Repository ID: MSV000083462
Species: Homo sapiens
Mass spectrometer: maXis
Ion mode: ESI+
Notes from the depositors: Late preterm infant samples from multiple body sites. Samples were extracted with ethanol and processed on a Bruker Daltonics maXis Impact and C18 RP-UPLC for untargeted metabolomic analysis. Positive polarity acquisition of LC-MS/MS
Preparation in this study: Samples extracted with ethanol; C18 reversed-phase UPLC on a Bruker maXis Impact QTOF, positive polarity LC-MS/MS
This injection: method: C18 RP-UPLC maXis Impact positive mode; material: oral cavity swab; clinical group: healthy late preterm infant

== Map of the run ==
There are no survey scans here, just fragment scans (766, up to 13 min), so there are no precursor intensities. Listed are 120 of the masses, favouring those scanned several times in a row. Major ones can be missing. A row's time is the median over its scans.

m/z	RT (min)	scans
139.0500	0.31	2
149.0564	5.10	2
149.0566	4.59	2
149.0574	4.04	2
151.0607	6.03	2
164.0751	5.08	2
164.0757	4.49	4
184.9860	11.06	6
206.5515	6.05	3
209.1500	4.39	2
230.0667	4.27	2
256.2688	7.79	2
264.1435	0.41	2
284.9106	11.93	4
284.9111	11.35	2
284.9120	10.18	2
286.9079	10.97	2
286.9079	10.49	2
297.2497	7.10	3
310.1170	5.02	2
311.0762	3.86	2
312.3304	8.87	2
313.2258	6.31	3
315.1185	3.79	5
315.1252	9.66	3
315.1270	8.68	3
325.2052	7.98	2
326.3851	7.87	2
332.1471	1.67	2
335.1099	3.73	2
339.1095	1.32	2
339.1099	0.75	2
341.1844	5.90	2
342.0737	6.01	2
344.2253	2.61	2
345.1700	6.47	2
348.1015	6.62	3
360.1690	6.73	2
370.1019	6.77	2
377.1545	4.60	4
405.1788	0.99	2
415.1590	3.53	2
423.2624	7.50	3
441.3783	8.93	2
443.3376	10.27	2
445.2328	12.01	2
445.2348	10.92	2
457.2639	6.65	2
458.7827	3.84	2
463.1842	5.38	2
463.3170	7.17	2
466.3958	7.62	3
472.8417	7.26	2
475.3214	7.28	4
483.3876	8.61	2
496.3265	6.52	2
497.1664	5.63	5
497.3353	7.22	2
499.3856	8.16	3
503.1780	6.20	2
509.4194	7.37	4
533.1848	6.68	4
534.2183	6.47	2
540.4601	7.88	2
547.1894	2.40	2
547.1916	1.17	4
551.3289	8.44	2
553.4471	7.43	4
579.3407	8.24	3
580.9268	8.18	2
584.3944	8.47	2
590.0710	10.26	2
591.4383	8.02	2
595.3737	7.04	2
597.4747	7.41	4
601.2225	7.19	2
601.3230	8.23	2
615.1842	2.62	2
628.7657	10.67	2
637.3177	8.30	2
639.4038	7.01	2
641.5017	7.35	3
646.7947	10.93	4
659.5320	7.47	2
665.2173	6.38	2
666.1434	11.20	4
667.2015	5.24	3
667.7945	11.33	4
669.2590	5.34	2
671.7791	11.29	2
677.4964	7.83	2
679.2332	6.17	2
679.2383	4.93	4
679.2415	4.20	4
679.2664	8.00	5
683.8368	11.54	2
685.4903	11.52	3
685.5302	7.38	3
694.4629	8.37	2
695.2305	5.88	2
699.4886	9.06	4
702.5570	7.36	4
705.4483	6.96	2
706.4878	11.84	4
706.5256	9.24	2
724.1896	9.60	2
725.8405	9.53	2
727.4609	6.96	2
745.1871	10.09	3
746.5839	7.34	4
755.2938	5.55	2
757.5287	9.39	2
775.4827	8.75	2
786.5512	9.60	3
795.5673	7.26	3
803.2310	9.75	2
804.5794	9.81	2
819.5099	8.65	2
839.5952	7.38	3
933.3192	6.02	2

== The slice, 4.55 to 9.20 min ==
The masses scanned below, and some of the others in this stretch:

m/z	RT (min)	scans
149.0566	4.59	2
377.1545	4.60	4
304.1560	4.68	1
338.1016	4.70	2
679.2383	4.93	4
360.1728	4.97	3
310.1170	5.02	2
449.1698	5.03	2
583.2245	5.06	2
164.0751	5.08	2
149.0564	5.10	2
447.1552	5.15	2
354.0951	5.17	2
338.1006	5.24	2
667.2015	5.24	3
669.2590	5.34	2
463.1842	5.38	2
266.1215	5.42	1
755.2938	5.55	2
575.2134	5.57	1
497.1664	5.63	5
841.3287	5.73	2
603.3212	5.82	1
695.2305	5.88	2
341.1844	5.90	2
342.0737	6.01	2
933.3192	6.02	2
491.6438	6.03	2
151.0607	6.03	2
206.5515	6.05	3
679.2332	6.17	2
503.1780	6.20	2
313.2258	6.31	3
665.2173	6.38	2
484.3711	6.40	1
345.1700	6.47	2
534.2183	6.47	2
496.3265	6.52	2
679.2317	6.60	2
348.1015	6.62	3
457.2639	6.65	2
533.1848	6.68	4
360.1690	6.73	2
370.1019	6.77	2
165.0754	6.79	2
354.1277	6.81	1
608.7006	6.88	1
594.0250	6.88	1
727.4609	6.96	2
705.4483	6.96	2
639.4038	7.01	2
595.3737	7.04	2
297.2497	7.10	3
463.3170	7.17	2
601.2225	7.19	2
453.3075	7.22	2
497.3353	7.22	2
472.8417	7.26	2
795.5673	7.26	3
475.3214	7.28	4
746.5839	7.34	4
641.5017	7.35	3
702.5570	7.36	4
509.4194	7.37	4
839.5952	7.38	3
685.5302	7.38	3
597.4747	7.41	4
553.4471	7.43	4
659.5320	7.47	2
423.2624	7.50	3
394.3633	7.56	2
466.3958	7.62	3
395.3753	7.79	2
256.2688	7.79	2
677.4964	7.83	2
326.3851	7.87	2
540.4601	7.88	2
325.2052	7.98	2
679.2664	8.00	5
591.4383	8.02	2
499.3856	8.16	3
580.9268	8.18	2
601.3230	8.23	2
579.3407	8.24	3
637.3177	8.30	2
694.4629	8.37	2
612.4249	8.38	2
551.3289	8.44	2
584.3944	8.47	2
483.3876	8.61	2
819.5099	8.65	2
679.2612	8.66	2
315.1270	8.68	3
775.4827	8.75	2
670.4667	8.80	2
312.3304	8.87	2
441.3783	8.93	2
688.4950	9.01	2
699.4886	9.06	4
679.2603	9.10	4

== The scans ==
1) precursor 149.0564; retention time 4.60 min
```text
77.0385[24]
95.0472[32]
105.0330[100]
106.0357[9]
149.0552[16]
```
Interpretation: Ion formula probably C4H9N2O4+. May be an in-source fragment. Some main peaks are unassigned, so the spectrum may be mixed.

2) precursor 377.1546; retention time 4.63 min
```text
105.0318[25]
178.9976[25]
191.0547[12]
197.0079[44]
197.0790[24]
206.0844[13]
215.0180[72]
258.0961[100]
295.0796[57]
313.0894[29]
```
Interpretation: Candidate ion formulas, none certain: C15H25N2O9+, score 0.25.

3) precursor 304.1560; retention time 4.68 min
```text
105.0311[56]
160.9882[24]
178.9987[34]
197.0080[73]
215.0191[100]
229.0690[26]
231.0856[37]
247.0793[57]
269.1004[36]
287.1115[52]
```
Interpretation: Likely calcium adduct ion: CaC16H26NO2+.

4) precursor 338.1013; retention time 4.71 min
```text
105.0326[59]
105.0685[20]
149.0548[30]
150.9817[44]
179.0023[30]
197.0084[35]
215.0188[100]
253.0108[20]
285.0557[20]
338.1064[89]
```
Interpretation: Candidate ion formulas, none certain: C11H20N3O7S+, score 0.25.

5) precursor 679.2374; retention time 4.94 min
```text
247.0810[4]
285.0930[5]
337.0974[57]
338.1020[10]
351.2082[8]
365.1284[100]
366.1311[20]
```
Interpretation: Candidate ion formulas, none certain: C36H39O13+, score 0.19; C34H40NaO13+, score 0.12.

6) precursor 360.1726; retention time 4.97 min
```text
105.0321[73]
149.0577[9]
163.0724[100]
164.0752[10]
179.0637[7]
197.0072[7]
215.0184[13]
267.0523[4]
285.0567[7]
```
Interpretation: Candidate ion formulas, none certain: C19H26N3O2S+, score 0.10.

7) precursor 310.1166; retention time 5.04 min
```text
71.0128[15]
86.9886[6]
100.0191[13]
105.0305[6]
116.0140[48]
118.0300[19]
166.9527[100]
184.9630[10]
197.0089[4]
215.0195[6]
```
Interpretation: Small ions: 71.0128 C3H3O2+. Candidate ion formulas, none certain: C10H21N3O6P+, score 0.09.

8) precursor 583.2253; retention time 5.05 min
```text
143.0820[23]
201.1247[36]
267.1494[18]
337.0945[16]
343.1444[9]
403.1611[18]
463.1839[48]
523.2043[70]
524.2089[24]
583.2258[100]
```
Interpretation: Losses from the precursor: C2H4O2 to 523.2043, C6H12O6 to 403.1611.

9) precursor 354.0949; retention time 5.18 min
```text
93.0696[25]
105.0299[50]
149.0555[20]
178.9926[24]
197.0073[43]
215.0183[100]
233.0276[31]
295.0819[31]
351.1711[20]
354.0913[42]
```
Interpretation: Candidate ion formulas, none certain: C14H16N3O8+, score 0.31.

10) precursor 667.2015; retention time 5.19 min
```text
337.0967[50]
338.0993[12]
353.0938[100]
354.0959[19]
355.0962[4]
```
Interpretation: Candidate ion formulas, none certain: C34H35O14+, score 0.19; C27H39O19+, score 0.09.

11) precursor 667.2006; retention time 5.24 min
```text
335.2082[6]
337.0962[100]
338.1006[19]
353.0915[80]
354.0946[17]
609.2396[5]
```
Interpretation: Candidate ion formulas, none certain: C29H35N2O16+, score 0.22.

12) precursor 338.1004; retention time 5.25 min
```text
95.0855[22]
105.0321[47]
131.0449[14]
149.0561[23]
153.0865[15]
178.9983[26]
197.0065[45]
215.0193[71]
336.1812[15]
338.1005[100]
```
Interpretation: Candidate ion formulas, none certain: C14H16N3O7+, score 0.10.

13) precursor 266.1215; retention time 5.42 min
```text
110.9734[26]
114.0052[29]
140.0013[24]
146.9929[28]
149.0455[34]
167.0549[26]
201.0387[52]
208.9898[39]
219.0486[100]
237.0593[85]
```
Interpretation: Unassigned.

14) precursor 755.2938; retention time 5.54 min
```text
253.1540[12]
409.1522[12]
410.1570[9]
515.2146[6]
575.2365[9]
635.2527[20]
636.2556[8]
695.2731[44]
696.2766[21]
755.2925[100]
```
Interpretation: Losses from the precursor: C2H4O2 to 695.2731, C6H12O6 to 575.2365.

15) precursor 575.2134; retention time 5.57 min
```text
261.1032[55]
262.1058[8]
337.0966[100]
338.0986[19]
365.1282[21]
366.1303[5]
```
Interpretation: Candidate ion formulas, none certain: C33H37O5P2+, score 0.12.

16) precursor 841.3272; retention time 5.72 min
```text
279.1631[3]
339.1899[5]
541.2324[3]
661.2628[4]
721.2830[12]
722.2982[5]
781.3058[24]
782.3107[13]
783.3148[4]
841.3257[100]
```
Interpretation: Losses from the precursor: C2H4O2 to 781.3058, C6H12O6 to 661.2628.

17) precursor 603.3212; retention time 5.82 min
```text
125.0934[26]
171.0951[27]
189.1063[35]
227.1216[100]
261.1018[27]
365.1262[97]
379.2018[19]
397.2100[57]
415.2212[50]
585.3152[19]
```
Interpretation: Losses from the precursor: H2O to 585.3152.

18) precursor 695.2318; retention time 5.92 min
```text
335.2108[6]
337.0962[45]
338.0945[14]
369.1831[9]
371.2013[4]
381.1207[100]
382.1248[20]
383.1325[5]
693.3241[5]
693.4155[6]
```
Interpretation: Candidate ion formulas, none certain: C36H39O14+, score 0.15.

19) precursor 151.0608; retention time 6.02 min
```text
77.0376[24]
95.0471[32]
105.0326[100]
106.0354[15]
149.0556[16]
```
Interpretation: C6H7N4O+; most likely C6H6N4O as [M+H]+. No structure assigned. A better scan would help confirm this.

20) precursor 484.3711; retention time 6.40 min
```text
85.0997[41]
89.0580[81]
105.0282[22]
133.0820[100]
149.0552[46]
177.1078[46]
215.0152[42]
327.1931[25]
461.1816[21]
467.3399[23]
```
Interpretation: Small ions: 89.0580 C4H9O2+, 85.0997 C6H13+.

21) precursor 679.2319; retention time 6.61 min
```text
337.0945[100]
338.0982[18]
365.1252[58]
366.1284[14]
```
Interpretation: Candidate ion formulas, none certain: C43H35O8+, score 0.11.

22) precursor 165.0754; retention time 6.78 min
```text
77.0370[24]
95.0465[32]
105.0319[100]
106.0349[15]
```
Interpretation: Candidate ion formulas, none certain: C7H9N4O+, score 0.25.

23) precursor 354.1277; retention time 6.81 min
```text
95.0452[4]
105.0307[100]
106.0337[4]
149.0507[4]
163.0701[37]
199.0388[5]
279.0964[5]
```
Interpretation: Ion formula probably C18H21NNaO5+. This ion alone may not settle the call.
Peak formulas, by exact mass: 95.0452 C4H8NaO+; 105.0307 C5H6NaO+; 279.0964 C16H16NaO3+ loss of C2H5NO2

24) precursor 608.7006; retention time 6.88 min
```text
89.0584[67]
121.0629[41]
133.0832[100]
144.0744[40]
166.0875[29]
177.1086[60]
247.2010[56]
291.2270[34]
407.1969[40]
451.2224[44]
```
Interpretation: Small ions: 89.0584 C4H9O2+.

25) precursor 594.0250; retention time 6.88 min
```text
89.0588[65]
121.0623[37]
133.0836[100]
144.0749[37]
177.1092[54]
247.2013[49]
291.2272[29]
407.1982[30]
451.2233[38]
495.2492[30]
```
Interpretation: Small ions: 89.0588 C4H9O2+.

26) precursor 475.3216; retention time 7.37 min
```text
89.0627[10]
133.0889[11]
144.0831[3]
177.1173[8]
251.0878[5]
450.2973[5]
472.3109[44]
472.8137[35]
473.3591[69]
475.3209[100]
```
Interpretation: Ion formula probably C27H43N2O5+. This spectrum alone may not be enough to confirm it.

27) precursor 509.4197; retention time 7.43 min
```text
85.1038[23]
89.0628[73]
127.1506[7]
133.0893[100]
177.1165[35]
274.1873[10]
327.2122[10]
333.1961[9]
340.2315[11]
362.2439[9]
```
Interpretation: Unassigned.

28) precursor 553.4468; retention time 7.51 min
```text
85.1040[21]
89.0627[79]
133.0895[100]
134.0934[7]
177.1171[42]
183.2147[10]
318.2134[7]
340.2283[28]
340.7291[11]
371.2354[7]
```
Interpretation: Ion formula probably C28H61N2O8+. This ion alone may not settle the call. Some main peaks are unassigned, so the spectrum may be mixed.

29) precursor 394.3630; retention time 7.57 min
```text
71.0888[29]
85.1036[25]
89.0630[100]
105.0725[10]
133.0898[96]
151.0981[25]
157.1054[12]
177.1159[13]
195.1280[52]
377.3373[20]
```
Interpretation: Losses from the precursor: NH3 to 377.3373.

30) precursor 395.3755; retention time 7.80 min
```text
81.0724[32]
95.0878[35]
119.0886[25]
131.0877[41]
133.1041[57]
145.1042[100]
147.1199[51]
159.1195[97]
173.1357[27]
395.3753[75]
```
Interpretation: No annotation.

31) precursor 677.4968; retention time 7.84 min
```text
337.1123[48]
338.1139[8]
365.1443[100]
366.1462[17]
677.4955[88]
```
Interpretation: Ion formula probably C38H70NaO8+. This ion alone may not settle the call. Some main peaks are unassigned, so the spectrum may be mixed.

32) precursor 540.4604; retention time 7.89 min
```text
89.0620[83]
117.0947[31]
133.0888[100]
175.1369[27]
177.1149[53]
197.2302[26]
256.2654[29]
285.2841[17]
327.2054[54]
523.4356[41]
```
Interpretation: Ion formula probably C32H62NO5+. A better scan would help confirm this.
Peak formulas, by exact mass: 256.2654 C16H34NO+; 523.4356 C32H59O5+ loss of NH3

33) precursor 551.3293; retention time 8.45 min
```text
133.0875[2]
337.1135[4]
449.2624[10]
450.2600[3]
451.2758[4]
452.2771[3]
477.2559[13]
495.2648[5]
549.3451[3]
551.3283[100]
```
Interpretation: C33H44FN2O4+; most likely C33H43FN2O4 as [M+H]+. No structure assigned. A better scan would help confirm this.
Ranked candidates for C33H43FN2O4 [M+H]+: Cc1nc2c(cc(C3CCC(C)(C)CC3)n2C)c(-c2cc(F)c3c(c2C)CCCO3)c1C(OC(C)(C)C)C(=O)O (27%); other (73%)
Peak formulas, by exact mass: 477.2559 C29H34FN2O3+ loss of C4H10O; 495.2648 C29H36FN2O4+ loss of C4H8; 551.3283 C33H44FN2O4+ (precursor)

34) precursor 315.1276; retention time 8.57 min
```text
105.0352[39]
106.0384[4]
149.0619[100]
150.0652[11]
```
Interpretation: Ion formula probably C18H19O5+. Some main peaks are unassigned, so the spectrum may be mixed.

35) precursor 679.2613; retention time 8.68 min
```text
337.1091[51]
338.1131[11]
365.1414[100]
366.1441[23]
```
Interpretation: Candidate ion formulas, none certain: C33H43O15+, score 0.38.

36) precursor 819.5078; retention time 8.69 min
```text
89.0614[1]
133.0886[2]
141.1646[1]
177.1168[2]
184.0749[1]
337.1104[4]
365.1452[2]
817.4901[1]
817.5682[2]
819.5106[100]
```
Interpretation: Small ions: 141.1646 C10H21+, 89.0614 C4H9O2+.

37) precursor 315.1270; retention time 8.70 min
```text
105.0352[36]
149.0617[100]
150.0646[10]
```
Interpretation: Likely Diethylene glycol dibenzoate, O=C(OCCOCCOC(=O)c1ccccc1)c1ccccc1 or a close isomer (C18H18O5, [M+H]+).
Ranked candidates for C18H18O5 [M+H]+: Diethylene glycol dibenzoate, O=C(OCCOCCOC(=O)c1ccccc1)c1ccccc1 (42%); other (58%)
Peak formulas, by exact mass: 105.0352 C7H5O+; 149.0617 C9H9O2+

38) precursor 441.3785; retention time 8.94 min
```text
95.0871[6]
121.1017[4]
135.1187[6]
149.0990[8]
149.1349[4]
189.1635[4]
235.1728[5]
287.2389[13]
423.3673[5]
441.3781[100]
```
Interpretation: Composition C30H49O2+; not identified further. A better scan would help confirm this.
Ranked candidates for C30H48O2 [M+H]+: 11-oxo-alpha-amyrin, CC1CCC2(C)CCC3(C)C(=CC(=O)C4C5(C)CCC(O)C(C)(C)C5CCC43C)C2C1C (12%); other (88%)
Peak formulas, by exact mass: 95.0871 C7H11+; 121.1017 C9H13+; 135.1187 C10H15+; 189.1635 C14H21+; 287.2389 C20H31O+; 423.3673 C30H47O+ loss of H2O; 441.3781 C30H49O2+ (precursor)

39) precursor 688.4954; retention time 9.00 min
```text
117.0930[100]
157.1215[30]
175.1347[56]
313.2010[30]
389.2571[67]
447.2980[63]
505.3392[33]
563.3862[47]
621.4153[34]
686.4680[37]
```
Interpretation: Ion formula probably C37H70NO10+.
Peak formulas, by exact mass: 117.0930 C6H13O2+; 157.1215 C9H17O2+; 175.1347 C9H19O3+; 313.2010 C17H29O5+; 389.2571 C20H37O7+; 447.2980 C23H43O8+; 505.3392 C26H49O9+; 563.3862 C29H55O10+

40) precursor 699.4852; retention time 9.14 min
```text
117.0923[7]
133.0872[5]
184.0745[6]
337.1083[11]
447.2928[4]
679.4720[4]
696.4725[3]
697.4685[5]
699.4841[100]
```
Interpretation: Ion formula probably C38H69NO8P+. The selected precursor is its M+1 isotope peak.

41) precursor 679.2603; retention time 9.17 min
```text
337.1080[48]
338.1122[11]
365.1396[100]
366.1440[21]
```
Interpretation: Candidate ion formulas, none certain: C33H43O15+, score 0.46.

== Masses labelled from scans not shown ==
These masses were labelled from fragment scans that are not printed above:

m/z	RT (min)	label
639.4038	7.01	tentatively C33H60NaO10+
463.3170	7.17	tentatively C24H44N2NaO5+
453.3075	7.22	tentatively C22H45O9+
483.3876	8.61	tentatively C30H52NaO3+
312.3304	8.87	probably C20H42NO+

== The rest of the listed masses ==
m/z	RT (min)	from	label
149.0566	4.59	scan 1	tentatively C4H9N2O4+ (the spectrum may be mixed)
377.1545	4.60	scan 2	unlabelled
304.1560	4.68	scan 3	probably a calcium adduct ion
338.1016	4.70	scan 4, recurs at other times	unlabelled (perhaps background, or a peak's tail)
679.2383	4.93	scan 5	unlabelled
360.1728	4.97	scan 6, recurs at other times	unlabelled (perhaps background, or a peak's tail)
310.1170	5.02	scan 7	unlabelled
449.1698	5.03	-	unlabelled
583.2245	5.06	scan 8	unlabelled
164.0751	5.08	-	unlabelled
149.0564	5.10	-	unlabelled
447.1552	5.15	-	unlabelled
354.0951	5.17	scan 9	unlabelled
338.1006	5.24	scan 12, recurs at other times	unlabelled (perhaps background, or a peak's tail)
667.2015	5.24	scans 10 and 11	unlabelled
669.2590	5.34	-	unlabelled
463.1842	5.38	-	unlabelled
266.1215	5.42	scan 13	unlabelled
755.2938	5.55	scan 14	unlabelled
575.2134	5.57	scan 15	unlabelled
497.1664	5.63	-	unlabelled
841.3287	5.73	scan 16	unlabelled
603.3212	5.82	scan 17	unlabelled
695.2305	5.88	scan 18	unlabelled
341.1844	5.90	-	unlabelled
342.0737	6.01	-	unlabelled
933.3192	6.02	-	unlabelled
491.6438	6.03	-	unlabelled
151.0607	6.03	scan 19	probably C6H6N4O [M+H]+
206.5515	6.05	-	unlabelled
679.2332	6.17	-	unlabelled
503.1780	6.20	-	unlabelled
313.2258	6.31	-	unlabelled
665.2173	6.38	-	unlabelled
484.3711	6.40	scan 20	unlabelled
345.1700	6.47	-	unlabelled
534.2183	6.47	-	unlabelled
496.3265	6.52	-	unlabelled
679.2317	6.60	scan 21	unlabelled
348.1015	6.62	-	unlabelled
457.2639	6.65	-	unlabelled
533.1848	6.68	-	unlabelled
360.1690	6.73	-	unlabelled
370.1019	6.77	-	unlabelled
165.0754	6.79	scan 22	unlabelled
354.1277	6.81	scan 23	tentatively C18H21NNaO5+
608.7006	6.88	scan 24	unlabelled
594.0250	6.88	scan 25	unlabelled
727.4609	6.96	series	likely a PEG-type polymer or detergent, one of a series 44.026 Da apart in neutral mass
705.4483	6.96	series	likely a PEG-type polymer or detergent, one of a series 44.026 Da apart in neutral mass
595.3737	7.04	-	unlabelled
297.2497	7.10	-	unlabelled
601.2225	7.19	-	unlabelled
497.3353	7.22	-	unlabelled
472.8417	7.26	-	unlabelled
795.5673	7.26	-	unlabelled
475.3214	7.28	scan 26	tentatively C27H43N2O5+
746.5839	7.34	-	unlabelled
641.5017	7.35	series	likely a PEG-type polymer or detergent, one of a series 44.026 Da apart in neutral mass
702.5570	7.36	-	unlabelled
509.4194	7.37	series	likely a PEG-type polymer or detergent, one of a series 44.026 Da apart in neutral mass
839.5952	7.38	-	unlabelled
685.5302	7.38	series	likely a PEG-type polymer or detergent, one of a series 44.026 Da apart in neutral mass
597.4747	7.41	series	likely a PEG-type polymer or detergent, one of a series 44.026 Da apart in neutral mass
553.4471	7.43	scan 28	tentatively C28H61N2O8+ (the spectrum may be mixed)
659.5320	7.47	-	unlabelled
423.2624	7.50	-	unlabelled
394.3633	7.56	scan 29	unlabelled
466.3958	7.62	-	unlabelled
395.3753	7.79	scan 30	unlabelled
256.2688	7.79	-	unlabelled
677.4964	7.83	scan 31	tentatively C38H70NaO8+ (the spectrum may be mixed)
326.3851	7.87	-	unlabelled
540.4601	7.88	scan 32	tentatively C32H62NO5+
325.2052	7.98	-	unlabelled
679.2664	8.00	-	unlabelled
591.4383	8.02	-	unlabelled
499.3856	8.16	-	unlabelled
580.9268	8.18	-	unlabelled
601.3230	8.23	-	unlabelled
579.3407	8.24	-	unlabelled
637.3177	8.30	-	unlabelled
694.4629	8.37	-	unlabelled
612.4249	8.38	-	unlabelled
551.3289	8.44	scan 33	probably C33H43FN2O4 [M+H]+
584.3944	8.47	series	likely a PEG-type polymer or detergent, one of a series 44.026 Da apart in neutral mass
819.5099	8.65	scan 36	unlabelled
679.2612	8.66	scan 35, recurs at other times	unlabelled (perhaps background, or a peak's tail)
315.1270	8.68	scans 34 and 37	likely Diethylene glycol dibenzoate or an isomer, C18H18O5 [M+H]+, usually a lab contaminant
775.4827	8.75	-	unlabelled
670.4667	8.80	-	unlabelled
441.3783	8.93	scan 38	probably C30H49O2+
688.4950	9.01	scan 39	tentatively C37H70NO10+
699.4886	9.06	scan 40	perhaps an isotope peak of C38H69NO8P+
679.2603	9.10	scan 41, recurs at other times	unlabelled (perhaps background, or a peak's tail)